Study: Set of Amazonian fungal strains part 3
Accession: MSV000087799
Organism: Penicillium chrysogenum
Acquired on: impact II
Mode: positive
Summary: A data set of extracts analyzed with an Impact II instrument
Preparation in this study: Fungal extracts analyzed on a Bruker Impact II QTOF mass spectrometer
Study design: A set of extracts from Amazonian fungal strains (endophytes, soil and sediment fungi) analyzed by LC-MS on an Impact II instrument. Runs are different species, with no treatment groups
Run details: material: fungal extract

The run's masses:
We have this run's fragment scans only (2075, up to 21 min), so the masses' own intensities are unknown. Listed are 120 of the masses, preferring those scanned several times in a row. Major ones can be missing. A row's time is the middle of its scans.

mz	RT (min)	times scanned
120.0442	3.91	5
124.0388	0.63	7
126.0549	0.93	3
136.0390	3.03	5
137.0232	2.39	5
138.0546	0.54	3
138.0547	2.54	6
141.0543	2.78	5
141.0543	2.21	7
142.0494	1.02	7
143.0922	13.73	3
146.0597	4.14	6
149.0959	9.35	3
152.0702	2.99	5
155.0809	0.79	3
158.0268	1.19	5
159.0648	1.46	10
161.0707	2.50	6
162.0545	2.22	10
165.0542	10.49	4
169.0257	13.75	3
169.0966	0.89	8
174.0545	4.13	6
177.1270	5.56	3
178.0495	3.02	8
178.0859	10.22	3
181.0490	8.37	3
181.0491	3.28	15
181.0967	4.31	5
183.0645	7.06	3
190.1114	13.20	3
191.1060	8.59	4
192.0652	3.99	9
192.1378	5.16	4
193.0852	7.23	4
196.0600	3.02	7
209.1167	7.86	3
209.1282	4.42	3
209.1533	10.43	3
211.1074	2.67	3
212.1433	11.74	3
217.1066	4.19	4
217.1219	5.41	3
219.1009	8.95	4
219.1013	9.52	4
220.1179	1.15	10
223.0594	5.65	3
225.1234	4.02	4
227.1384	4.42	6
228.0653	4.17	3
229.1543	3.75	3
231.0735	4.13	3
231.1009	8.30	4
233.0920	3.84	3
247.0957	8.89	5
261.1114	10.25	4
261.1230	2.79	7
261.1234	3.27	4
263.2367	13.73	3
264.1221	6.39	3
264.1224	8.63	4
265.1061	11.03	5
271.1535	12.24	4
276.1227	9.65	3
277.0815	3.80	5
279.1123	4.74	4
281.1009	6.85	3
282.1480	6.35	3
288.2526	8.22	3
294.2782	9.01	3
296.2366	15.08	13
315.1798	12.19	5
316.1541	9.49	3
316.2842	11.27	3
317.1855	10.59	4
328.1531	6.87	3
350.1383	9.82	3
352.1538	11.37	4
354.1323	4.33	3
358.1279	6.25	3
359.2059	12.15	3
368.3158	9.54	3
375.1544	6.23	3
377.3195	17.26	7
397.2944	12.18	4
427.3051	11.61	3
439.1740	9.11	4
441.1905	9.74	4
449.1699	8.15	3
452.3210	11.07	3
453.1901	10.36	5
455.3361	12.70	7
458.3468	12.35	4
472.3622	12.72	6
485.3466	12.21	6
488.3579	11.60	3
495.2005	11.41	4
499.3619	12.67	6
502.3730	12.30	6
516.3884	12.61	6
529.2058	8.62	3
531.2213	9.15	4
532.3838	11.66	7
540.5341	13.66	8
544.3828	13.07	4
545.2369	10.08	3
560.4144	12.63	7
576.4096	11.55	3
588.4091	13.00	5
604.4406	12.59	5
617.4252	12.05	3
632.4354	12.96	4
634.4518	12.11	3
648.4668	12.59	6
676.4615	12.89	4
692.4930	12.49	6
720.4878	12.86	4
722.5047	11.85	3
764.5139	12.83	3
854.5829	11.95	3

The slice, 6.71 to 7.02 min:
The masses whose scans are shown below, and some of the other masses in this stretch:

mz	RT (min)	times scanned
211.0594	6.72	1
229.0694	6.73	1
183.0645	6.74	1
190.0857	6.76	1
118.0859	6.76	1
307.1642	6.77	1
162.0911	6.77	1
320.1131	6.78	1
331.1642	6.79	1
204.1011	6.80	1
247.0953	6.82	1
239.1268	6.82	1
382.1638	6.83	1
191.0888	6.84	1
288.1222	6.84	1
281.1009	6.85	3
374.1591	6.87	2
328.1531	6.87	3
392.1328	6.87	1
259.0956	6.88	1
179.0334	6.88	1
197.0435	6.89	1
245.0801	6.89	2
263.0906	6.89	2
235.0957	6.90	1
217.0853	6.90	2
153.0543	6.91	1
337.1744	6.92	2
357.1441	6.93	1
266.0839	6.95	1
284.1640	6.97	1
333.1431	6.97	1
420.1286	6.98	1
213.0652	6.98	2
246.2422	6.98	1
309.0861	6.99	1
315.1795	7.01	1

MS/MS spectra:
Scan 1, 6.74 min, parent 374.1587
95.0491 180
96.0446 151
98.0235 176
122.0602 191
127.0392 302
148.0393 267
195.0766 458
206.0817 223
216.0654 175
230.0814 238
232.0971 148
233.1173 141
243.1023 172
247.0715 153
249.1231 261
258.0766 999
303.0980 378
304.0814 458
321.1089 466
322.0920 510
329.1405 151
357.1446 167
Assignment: Ion formula C20H24NO6+; adduct and structure open. Estimated probability 0.94.
Peak assignments: 329.1405 C19H21O5+ loss of CH3NO; 304.0814 C15H14NO6+ loss of C5H10; 258.0766 C14H12NO4+; 243.1023 C15H15O3+; 233.1173 C14H17O3+; 232.0971 C13H14NO3+; 230.0814 C13H12NO3+; 216.0654 C12H10NO3+; 206.0817 C11H12NO3+; 148.0393 C8H6NO2+; 127.0392 C6H7O3+; 122.0602 C7H8NO+; 98.0235 C4H4NO2+; 96.0446 C5H6NO+; 95.0491 C6H7O+

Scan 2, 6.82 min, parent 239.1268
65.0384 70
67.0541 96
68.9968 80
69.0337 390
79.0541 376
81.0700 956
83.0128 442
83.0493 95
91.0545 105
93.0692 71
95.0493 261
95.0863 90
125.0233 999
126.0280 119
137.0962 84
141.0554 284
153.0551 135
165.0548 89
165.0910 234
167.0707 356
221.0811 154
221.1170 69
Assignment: Ion C13H19O4+, likely [M+H]+ of C13H18O4; structure open. Estimated probability 0.90.
Chance of each structure for C13H18O4 [M+H]+: CC=CCCC(O)Cc1cc(O)c(C)c(=O)o1, p=13%; none of these, p=87%
Peak assignments: 221.1170 C13H17O3+ loss of H2O; 167.0707 C9H11O3+ loss of C4H8O; 165.0910 C10H13O2+ loss of C3H6O2; 165.0548 C9H9O3+ loss of C4H10O; 153.0551 C8H9O3+ loss of C5H10O; 141.0554 C7H9O3+ loss of C6H10O; 137.0962 C9H13O+; 125.0233 C6H5O3+; 95.0863 C7H11+; 95.0493 C6H7O+; 93.0692 C7H9+; 91.0545 C7H7+; 83.0493 C5H7O+; 83.0128 C4H3O2+; 81.0700 C6H9+; 79.0541 C6H7+; 69.0337 C4H5O+; 68.9968 C3HO2+; 67.0541 C5H7+; 65.0384 C5H5+

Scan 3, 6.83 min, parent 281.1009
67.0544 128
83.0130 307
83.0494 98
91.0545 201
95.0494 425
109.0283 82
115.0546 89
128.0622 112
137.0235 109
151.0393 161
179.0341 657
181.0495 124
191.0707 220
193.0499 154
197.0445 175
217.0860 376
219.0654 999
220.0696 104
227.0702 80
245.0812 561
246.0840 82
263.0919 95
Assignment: Ion C14H17O6+, likely [M+H]+ of C14H16O6; structure open. Estimated probability 0.85.
Peak assignments: 263.0919 C14H15O5+ loss of H2O; 245.0812 C14H13O4+ loss of 2 H2O; 227.0702 C14H11O3+ loss of 3 H2O; 219.0654 C12H11O4+ loss of C2H6O2; 217.0860 C13H13O3+ loss of CH2O2 + H2O; 197.0445 C9H9O5+ loss of C5H8O; 193.0499 C10H9O4+ loss of C4H8O2; 191.0707 C11H11O3+ loss of C3H6O3; 181.0495 C9H9O4+; 179.0341 C9H7O4+; 151.0393 C8H7O3+; 137.0235 C7H5O3+; 128.0622 C10H8+•; 115.0546 C9H7+; 109.0283 C6H5O2+; 95.0494 C6H7O+; 91.0545 C7H7+; 83.0494 C5H7O+; 83.0130 C4H3O2+; 67.0544 C5H7+

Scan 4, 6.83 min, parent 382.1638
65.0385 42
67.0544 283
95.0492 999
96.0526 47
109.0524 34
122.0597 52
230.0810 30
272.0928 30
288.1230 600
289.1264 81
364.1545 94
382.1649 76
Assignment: Ion C22H24NO5+, likely [M+H]+ of C22H23NO5; structure open. Estimated probability 0.81.
Peak assignments: 382.1649 precursor; 364.1545 C22H22NO4+ loss of H2O; 288.1230 C16H18NO4+ loss of C6H6O; 122.0597 C7H8NO+; 95.0492 C6H7O+; 67.0544 C5H7+; 65.0385 C5H5+

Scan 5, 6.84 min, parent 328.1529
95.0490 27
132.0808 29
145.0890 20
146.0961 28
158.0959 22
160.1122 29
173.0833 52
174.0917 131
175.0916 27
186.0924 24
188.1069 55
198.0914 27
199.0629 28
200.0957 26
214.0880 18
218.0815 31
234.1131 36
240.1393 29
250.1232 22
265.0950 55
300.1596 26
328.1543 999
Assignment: Ion C19H22NO4+, likely [M+H]+ of C19H21NO4; structure open. Estimated probability 0.84.
Peak assignments: 328.1543 precursor; 300.1596 C18H22NO3+ loss of CO; 250.1232 C17H16NO+ loss of C2H6O3; 240.1393 C16H18NO+ loss of C3H4O3; 234.1131 C13H16NO3+ loss of C6H6O; 218.0815 C12H12NO3+; 199.0629 C12H9NO2+•; 198.0914 C13H12NO+; 188.1069 C12H14NO+; 186.0924 C12H12NO+; 174.0917 C11H12NO+; 173.0833 C11H11NO+•; 160.1122 C11H14N+; 158.0959 C11H12N+; 146.0961 C10H12N+; 145.0890 C10H11N+•; 132.0808 C9H10N+; 95.0490 C6H7O+

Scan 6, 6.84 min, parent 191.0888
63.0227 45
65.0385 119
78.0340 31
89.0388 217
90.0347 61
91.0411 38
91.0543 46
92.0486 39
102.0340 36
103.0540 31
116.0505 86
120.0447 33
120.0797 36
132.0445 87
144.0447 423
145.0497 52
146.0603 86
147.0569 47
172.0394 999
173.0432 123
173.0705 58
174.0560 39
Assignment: Tentative composition C11H12NO2+. What was isolated is the M+1 isotope of that ion.

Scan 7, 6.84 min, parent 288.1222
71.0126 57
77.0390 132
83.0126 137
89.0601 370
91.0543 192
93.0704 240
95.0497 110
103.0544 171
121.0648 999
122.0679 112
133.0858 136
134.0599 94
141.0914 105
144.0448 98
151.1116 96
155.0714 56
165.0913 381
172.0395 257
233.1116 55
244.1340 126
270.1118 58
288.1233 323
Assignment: Ion formula C16H18NO4+; adduct and structure open. Estimated probability 0.98.
Peak assignments: 288.1233 precursor; 270.1118 C16H16NO3+ loss of H2O; 244.1340 C15H18NO2+ loss of CO2; 172.0395 C10H6NO2+; 165.0913 C10H13O2+; 151.1116 C10H15O+; 144.0448 C9H6NO+; 141.0914 C8H13O2+; 134.0599 C8H8NO+; 121.0648 C8H9O+; 103.0544 C8H7+; 95.0497 C6H7O+; 93.0704 C7H9+; 91.0543 C7H7+; 83.0126 C4H3O2+; 77.0390 C6H5+; 71.0126 C3H3O2+

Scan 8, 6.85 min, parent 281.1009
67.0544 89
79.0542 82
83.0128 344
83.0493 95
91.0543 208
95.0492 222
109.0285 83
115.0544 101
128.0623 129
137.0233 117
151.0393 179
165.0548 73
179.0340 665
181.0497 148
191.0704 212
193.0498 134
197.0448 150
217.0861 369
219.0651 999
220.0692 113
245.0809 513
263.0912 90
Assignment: Ion C14H17O6+, likely [M+H]+ of C14H16O6; structure open. Estimated probability 0.85.
Peak assignments: 263.0912 C14H15O5+ loss of H2O; 245.0809 C14H13O4+ loss of 2 H2O; 219.0651 C12H11O4+ loss of C2H6O2; 217.0861 C13H13O3+ loss of CH2O2 + H2O; 197.0448 C9H9O5+ loss of C5H8O; 193.0498 C10H9O4+ loss of C4H8O2; 191.0704 C11H11O3+ loss of C3H6O3; 181.0497 C9H9O4+; 179.0340 C9H7O4+; 165.0548 C9H9O3+; 151.0393 C8H7O3+; 137.0233 C7H5O3+; 128.0623 C10H8+•; 115.0544 C9H7+; 109.0285 C6H5O2+; 95.0492 C6H7O+; 91.0543 C7H7+; 83.0493 C5H7O+; 83.0128 C4H3O2+; 79.0542 C6H7+; 67.0544 C5H7+

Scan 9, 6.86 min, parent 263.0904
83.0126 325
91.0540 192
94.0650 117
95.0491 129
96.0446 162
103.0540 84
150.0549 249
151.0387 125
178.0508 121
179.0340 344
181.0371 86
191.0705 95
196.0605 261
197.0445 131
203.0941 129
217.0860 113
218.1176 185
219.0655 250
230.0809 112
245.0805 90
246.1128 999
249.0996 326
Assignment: Appears at about the same time as scan 3, and the two masses fit one molecule, C14H16O6, as [M+H]+ there and [M+H-H2O]+ here. That would make the ion C14H15O5+.

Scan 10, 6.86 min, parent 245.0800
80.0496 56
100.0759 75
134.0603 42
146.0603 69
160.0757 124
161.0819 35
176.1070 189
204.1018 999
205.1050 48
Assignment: Tentative composition C14H13O4+. Another ion of the same compound would help confirm this. Much of the strong signal is not assigned to this ion.

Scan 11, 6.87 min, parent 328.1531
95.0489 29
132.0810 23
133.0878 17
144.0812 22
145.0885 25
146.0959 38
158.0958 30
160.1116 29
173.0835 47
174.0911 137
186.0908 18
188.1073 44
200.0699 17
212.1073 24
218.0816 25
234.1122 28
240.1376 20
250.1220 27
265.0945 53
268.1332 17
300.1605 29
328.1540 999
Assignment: Ion C19H22NO4+, likely [M+H]+ of C19H21NO4; structure open. Estimated probability 0.84.
Peak assignments: 328.1540 precursor; 300.1605 C18H22NO3+ loss of CO; 268.1332 C17H18NO2+ loss of C2H4O2; 250.1220 C17H16NO+ loss of C2H6O3; 240.1376 C16H18NO+ loss of C3H4O3; 234.1122 C13H16NO3+ loss of C6H6O; 218.0816 C12H12NO3+; 212.1073 C14H14NO+; 200.0699 C12H10NO2+; 188.1073 C12H14NO+; 186.0908 C12H12NO+; 174.0911 C11H12NO+; 173.0835 C11H11NO+•; 160.1116 C11H14N+; 158.0958 C11H12N+; 146.0959 C10H12N+; 145.0885 C10H11N+•; 144.0812 C10H10N+; 132.0810 C9H10N+; 95.0489 C6H7O+

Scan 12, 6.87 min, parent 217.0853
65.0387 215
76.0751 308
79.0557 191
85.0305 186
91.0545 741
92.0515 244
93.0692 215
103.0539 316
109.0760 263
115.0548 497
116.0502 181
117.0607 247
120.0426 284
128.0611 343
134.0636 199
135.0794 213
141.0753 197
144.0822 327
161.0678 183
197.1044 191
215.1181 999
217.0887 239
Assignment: Tentative composition C13H13O3+. Much of the strong signal is not assigned to this ion.

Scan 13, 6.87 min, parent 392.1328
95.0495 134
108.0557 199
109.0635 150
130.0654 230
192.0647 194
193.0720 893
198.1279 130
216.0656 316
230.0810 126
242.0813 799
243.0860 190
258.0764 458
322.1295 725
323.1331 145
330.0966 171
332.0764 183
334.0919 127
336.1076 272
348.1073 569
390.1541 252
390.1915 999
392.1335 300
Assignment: Losses from the precursor: C6H10O5 to 230.0810. Fragments with one fitting formula: 130.0654 C9H8N+, 95.0495 C6H7O+. Possible markers: 130.0654 (indole methylene). No formula scored well. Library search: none.

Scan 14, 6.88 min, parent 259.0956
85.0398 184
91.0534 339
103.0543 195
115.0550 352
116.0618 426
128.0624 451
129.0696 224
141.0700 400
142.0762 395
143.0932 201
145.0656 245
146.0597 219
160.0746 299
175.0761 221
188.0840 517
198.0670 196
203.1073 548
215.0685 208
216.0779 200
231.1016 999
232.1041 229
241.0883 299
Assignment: Formula C15H14O4 ([M+H]+), rings plus double bonds: 9. No structure assigned.
Peak assignments: 231.1016 C14H15O3+ loss of CO; 216.0779 C13H12O3+•; 203.1073 C13H15O2+ loss of C2O2; 198.0670 C13H10O2+•; 188.0840 C12H12O2+•; 175.0761 C11H11O2+ loss of C4H4O2; 145.0656 C10H9O+; 141.0700 C11H9+; 129.0696 C10H9+; 128.0624 C10H8+•; 116.0618 C9H8+•; 115.0550 C9H7+; 103.0543 C8H7+; 91.0534 C7H7+

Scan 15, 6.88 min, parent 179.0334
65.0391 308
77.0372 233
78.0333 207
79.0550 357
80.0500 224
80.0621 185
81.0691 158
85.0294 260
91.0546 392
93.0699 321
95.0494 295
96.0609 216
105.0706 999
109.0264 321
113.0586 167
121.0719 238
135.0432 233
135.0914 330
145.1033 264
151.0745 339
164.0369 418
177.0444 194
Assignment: Tentative composition C9H7O4+. Much of the strong signal is not assigned to this ion.

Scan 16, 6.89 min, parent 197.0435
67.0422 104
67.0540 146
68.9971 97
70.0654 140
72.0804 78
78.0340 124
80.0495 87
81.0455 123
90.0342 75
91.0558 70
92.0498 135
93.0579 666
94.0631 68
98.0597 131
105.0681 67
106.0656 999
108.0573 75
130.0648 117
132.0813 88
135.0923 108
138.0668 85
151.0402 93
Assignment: Fragments with one fitting formula: 130.0648 C9H8N+, 92.0498 C6H6N+, 90.0342 C6H4N+, 81.0455 C4H5N2+, 78.0340 C5H4N+, 67.0540 C5H7+. No formula scored well. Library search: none.

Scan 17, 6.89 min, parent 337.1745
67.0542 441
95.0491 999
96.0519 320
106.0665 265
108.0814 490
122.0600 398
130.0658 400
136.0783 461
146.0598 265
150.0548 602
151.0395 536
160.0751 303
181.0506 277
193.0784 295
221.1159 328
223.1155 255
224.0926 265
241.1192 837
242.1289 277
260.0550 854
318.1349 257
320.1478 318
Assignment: Tentative composition C17H25N2O5+. Estimated probability 0.69.
Peak assignments: 320.1478 C17H22NO5+ loss of NH3; 242.1289 C16H18O2+•; 241.1192 C11H17N2O4+ loss of C6H8O; 224.0926 C11H14NO4+; 181.0506 C9H9O4+; 160.0751 C10H10NO+; 151.0395 C8H7O3+; 150.0548 C8H8NO2+; 146.0598 C9H8NO+; 130.0658 C9H8N+; 122.0600 C7H8NO+; 108.0814 C7H10N+; 95.0491 C6H7O+; 67.0542 C5H7+

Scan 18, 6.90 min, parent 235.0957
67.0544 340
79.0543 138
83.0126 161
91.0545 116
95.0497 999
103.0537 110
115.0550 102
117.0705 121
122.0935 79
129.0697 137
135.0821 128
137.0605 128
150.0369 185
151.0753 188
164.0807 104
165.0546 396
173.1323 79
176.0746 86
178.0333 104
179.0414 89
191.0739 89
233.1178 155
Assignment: Ion formula C13H15O4+; adduct and structure open. Estimated probability 0.98.
Peak assignments: 165.0546 C9H9O3+ loss of C4H6O; 151.0753 C9H11O2+ loss of C4H4O2; 137.0605 C8H9O2+ loss of C5H6O2; 129.0697 C10H9+; 117.0705 C9H9+; 115.0550 C9H7+; 103.0537 C8H7+; 95.0497 C6H7O+; 91.0545 C7H7+; 83.0126 C4H3O2+; 79.0543 C6H7+; 67.0544 C5H7+

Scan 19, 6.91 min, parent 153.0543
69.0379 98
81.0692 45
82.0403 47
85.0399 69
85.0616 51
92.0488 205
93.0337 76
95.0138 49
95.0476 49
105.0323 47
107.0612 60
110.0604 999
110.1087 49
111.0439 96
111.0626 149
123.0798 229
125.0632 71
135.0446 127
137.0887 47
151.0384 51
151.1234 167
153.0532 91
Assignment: Ion C8H9O3+, likely [M+H]+ of C8H8O3; structure open. Much of the strong signal is not assigned to this ion.

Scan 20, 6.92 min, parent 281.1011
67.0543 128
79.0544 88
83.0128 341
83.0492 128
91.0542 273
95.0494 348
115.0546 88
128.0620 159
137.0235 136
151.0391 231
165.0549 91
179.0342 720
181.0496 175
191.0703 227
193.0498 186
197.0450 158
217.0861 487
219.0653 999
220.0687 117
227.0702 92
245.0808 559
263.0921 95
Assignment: Ion C14H17O6+, likely [M+H]+ of C14H16O6; structure open. Estimated probability 0.85.
Peak assignments: 263.0921 C14H15O5+ loss of H2O; 245.0808 C14H13O4+ loss of 2 H2O; 227.0702 C14H11O3+ loss of 3 H2O; 219.0653 C12H11O4+ loss of C2H6O2; 217.0861 C13H13O3+ loss of CH2O2 + H2O; 197.0450 C9H9O5+ loss of C5H8O; 193.0498 C10H9O4+ loss of C4H8O2; 191.0703 C11H11O3+ loss of C3H6O3; 181.0496 C9H9O4+; 179.0342 C9H7O4+; 165.0549 C9H9O3+; 151.0391 C8H7O3+; 137.0235 C7H5O3+; 128.0620 C10H8+•; 115.0546 C9H7+; 95.0494 C6H7O+; 91.0542 C7H7+; 83.0492 C5H7O+; 83.0128 C4H3O2+; 79.0544 C6H7+; 67.0543 C5H7+

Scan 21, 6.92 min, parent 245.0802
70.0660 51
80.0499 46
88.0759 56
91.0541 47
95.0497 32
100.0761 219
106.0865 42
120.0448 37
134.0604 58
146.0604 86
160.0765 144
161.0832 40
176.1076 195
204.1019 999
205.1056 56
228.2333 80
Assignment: Tentative composition C14H13O4+. Another ion of the same compound would help confirm this. Much of the strong signal is not assigned to this ion.

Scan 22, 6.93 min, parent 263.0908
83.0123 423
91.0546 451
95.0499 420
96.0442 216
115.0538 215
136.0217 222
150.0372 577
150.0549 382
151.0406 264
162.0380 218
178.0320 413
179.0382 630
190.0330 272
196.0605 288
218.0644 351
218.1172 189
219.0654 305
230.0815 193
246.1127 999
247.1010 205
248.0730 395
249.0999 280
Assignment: Comes out with scan 3, and together they fit one molecule, C14H16O6, as [M+H]+ there and [M+H-H2O]+ here. That would make the ion C14H15O5+.

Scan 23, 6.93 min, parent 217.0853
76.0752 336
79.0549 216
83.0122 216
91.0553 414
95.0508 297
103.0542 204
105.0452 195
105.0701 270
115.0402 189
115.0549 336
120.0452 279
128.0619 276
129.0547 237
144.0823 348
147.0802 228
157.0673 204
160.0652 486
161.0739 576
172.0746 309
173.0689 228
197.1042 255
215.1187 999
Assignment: Tentative composition C13H13O3+. Much of the strong signal is not assigned to this ion.

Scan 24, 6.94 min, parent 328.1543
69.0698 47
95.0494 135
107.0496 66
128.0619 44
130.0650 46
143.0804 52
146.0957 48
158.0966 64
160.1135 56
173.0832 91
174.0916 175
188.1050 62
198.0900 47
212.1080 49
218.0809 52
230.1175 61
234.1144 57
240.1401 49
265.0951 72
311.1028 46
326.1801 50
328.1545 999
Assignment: Tentative composition C19H22NO4+. This scan alone may not settle the call. Estimated probability 0.81.
Peak assignments: 328.1545 precursor; 230.1175 C14H16NO2+ loss of C5H6O2; 218.0809 C12H12NO3+; 212.1080 C14H14NO+; 198.0900 C10H14O4+•; 174.0916 C11H12NO+; 173.0832 C11H11NO+•; 158.0966 C11H12N+; 146.0957 C10H12N+; 130.0650 C9H8N+; 128.0619 C10H8+•; 107.0496 C7H7O+; 95.0494 C6H7O+; 69.0698 C5H9+

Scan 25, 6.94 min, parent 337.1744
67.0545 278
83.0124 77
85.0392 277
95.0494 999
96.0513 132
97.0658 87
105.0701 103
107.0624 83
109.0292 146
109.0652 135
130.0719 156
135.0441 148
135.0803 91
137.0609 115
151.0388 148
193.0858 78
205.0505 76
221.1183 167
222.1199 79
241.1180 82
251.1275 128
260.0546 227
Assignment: Ranked ion formulas (unconfirmed): C17H25N2O5+ 0.82. The first would be C17H24N2O5 as [M+H]+. If C17H25N2O5+: peaks explained: 251.1275 C14H19O4+, 241.1180 C11H17N2O4+, 221.1183 C13H17O3+, 205.0505 C11H9O4+, 193.0858 C11H13O3+, 151.0388 C8H7O3+, 135.0803 C9H11O+, 135.0441 C8H7O2+, 109.0652 C7H9O+, 109.0292 C6H5O2+, 105.0701 C8H9+, 97.0658 C6H9O+, 95.0494 C6H7O+, 85.0392 C3H5N2O+, 83.0124 C4H3O2+, 67.0545 C5H7+. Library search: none.

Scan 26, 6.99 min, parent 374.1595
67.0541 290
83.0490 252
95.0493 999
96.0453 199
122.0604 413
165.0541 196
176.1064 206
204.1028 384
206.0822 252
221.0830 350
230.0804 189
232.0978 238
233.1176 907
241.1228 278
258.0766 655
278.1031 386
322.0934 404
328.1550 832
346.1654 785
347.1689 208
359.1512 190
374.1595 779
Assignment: Tentative composition C20H24NO6+. Estimated probability 0.85.
Peak assignments: 374.1595 precursor; 346.1654 C19H24NO5+ loss of CO; 328.1550 C19H22NO4+ loss of CH2O2; 278.1031 C14H16NO5+ loss of C6H8O; 258.0766 C14H12NO4+; 241.1228 C16H17O2+; 233.1176 C14H17O3+; 232.0978 C13H14NO3+; 230.0804 C13H12NO3+; 221.0830 C15H11NO+•; 206.0822 C11H12NO3+; 204.1028 C12H14NO2+; 176.1064 C11H14NO+; 165.0541 C9H9O3+; 122.0604 C7H8NO+; 96.0453 C5H6NO+; 95.0493 C6H7O+; 83.0490 C5H7O+; 67.0541 C5H7+

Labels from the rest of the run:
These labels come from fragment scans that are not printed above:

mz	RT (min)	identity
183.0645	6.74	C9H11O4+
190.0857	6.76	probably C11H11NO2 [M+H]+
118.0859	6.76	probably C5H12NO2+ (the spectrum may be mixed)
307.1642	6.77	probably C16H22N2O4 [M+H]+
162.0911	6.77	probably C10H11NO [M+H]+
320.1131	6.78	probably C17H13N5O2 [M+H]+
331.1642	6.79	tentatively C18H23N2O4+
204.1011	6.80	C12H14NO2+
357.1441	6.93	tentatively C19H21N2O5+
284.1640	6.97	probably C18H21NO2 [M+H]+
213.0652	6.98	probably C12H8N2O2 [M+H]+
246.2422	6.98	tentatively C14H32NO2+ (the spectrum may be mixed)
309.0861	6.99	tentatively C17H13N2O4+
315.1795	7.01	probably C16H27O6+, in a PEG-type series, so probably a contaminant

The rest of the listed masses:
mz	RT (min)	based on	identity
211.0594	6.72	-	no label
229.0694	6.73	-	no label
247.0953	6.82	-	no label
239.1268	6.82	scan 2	probably C13H18O4 [M+H]+
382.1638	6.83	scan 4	probably C22H23NO5 [M+H]+
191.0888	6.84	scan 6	perhaps an isotope peak of C11H12NO2+
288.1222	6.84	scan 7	C16H18NO4+
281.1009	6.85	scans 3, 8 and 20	probably C14H16O6 [M+H]+
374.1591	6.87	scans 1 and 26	C20H24NO6+
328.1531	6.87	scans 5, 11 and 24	probably C19H21NO4 [M+H]+
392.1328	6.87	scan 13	no label
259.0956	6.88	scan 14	probably C15H14O4 [M+H]+
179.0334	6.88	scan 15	tentatively C9H7O4+ (the spectrum may be mixed)
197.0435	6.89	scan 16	no label
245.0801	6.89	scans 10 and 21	tentatively C14H13O4+ (the spectrum may be mixed)
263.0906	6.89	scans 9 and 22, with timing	probably [M+H-H2O]+ of the molecule that gives 281.1009 (C14H16O6)
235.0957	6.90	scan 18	C13H15O4+
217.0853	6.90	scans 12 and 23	tentatively C13H13O3+ (the spectrum may be mixed)
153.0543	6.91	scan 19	probably C8H8O3 [M+H]+ (the spectrum may be mixed)
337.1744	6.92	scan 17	tentatively C17H25N2O5+
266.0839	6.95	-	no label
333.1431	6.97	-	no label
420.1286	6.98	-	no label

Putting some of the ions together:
- At 6.85 min, 2 masses probably come from one molecule, C14H16O6: 281.1009 [M+H]+ and 263.0906 [M+H-H2O]+.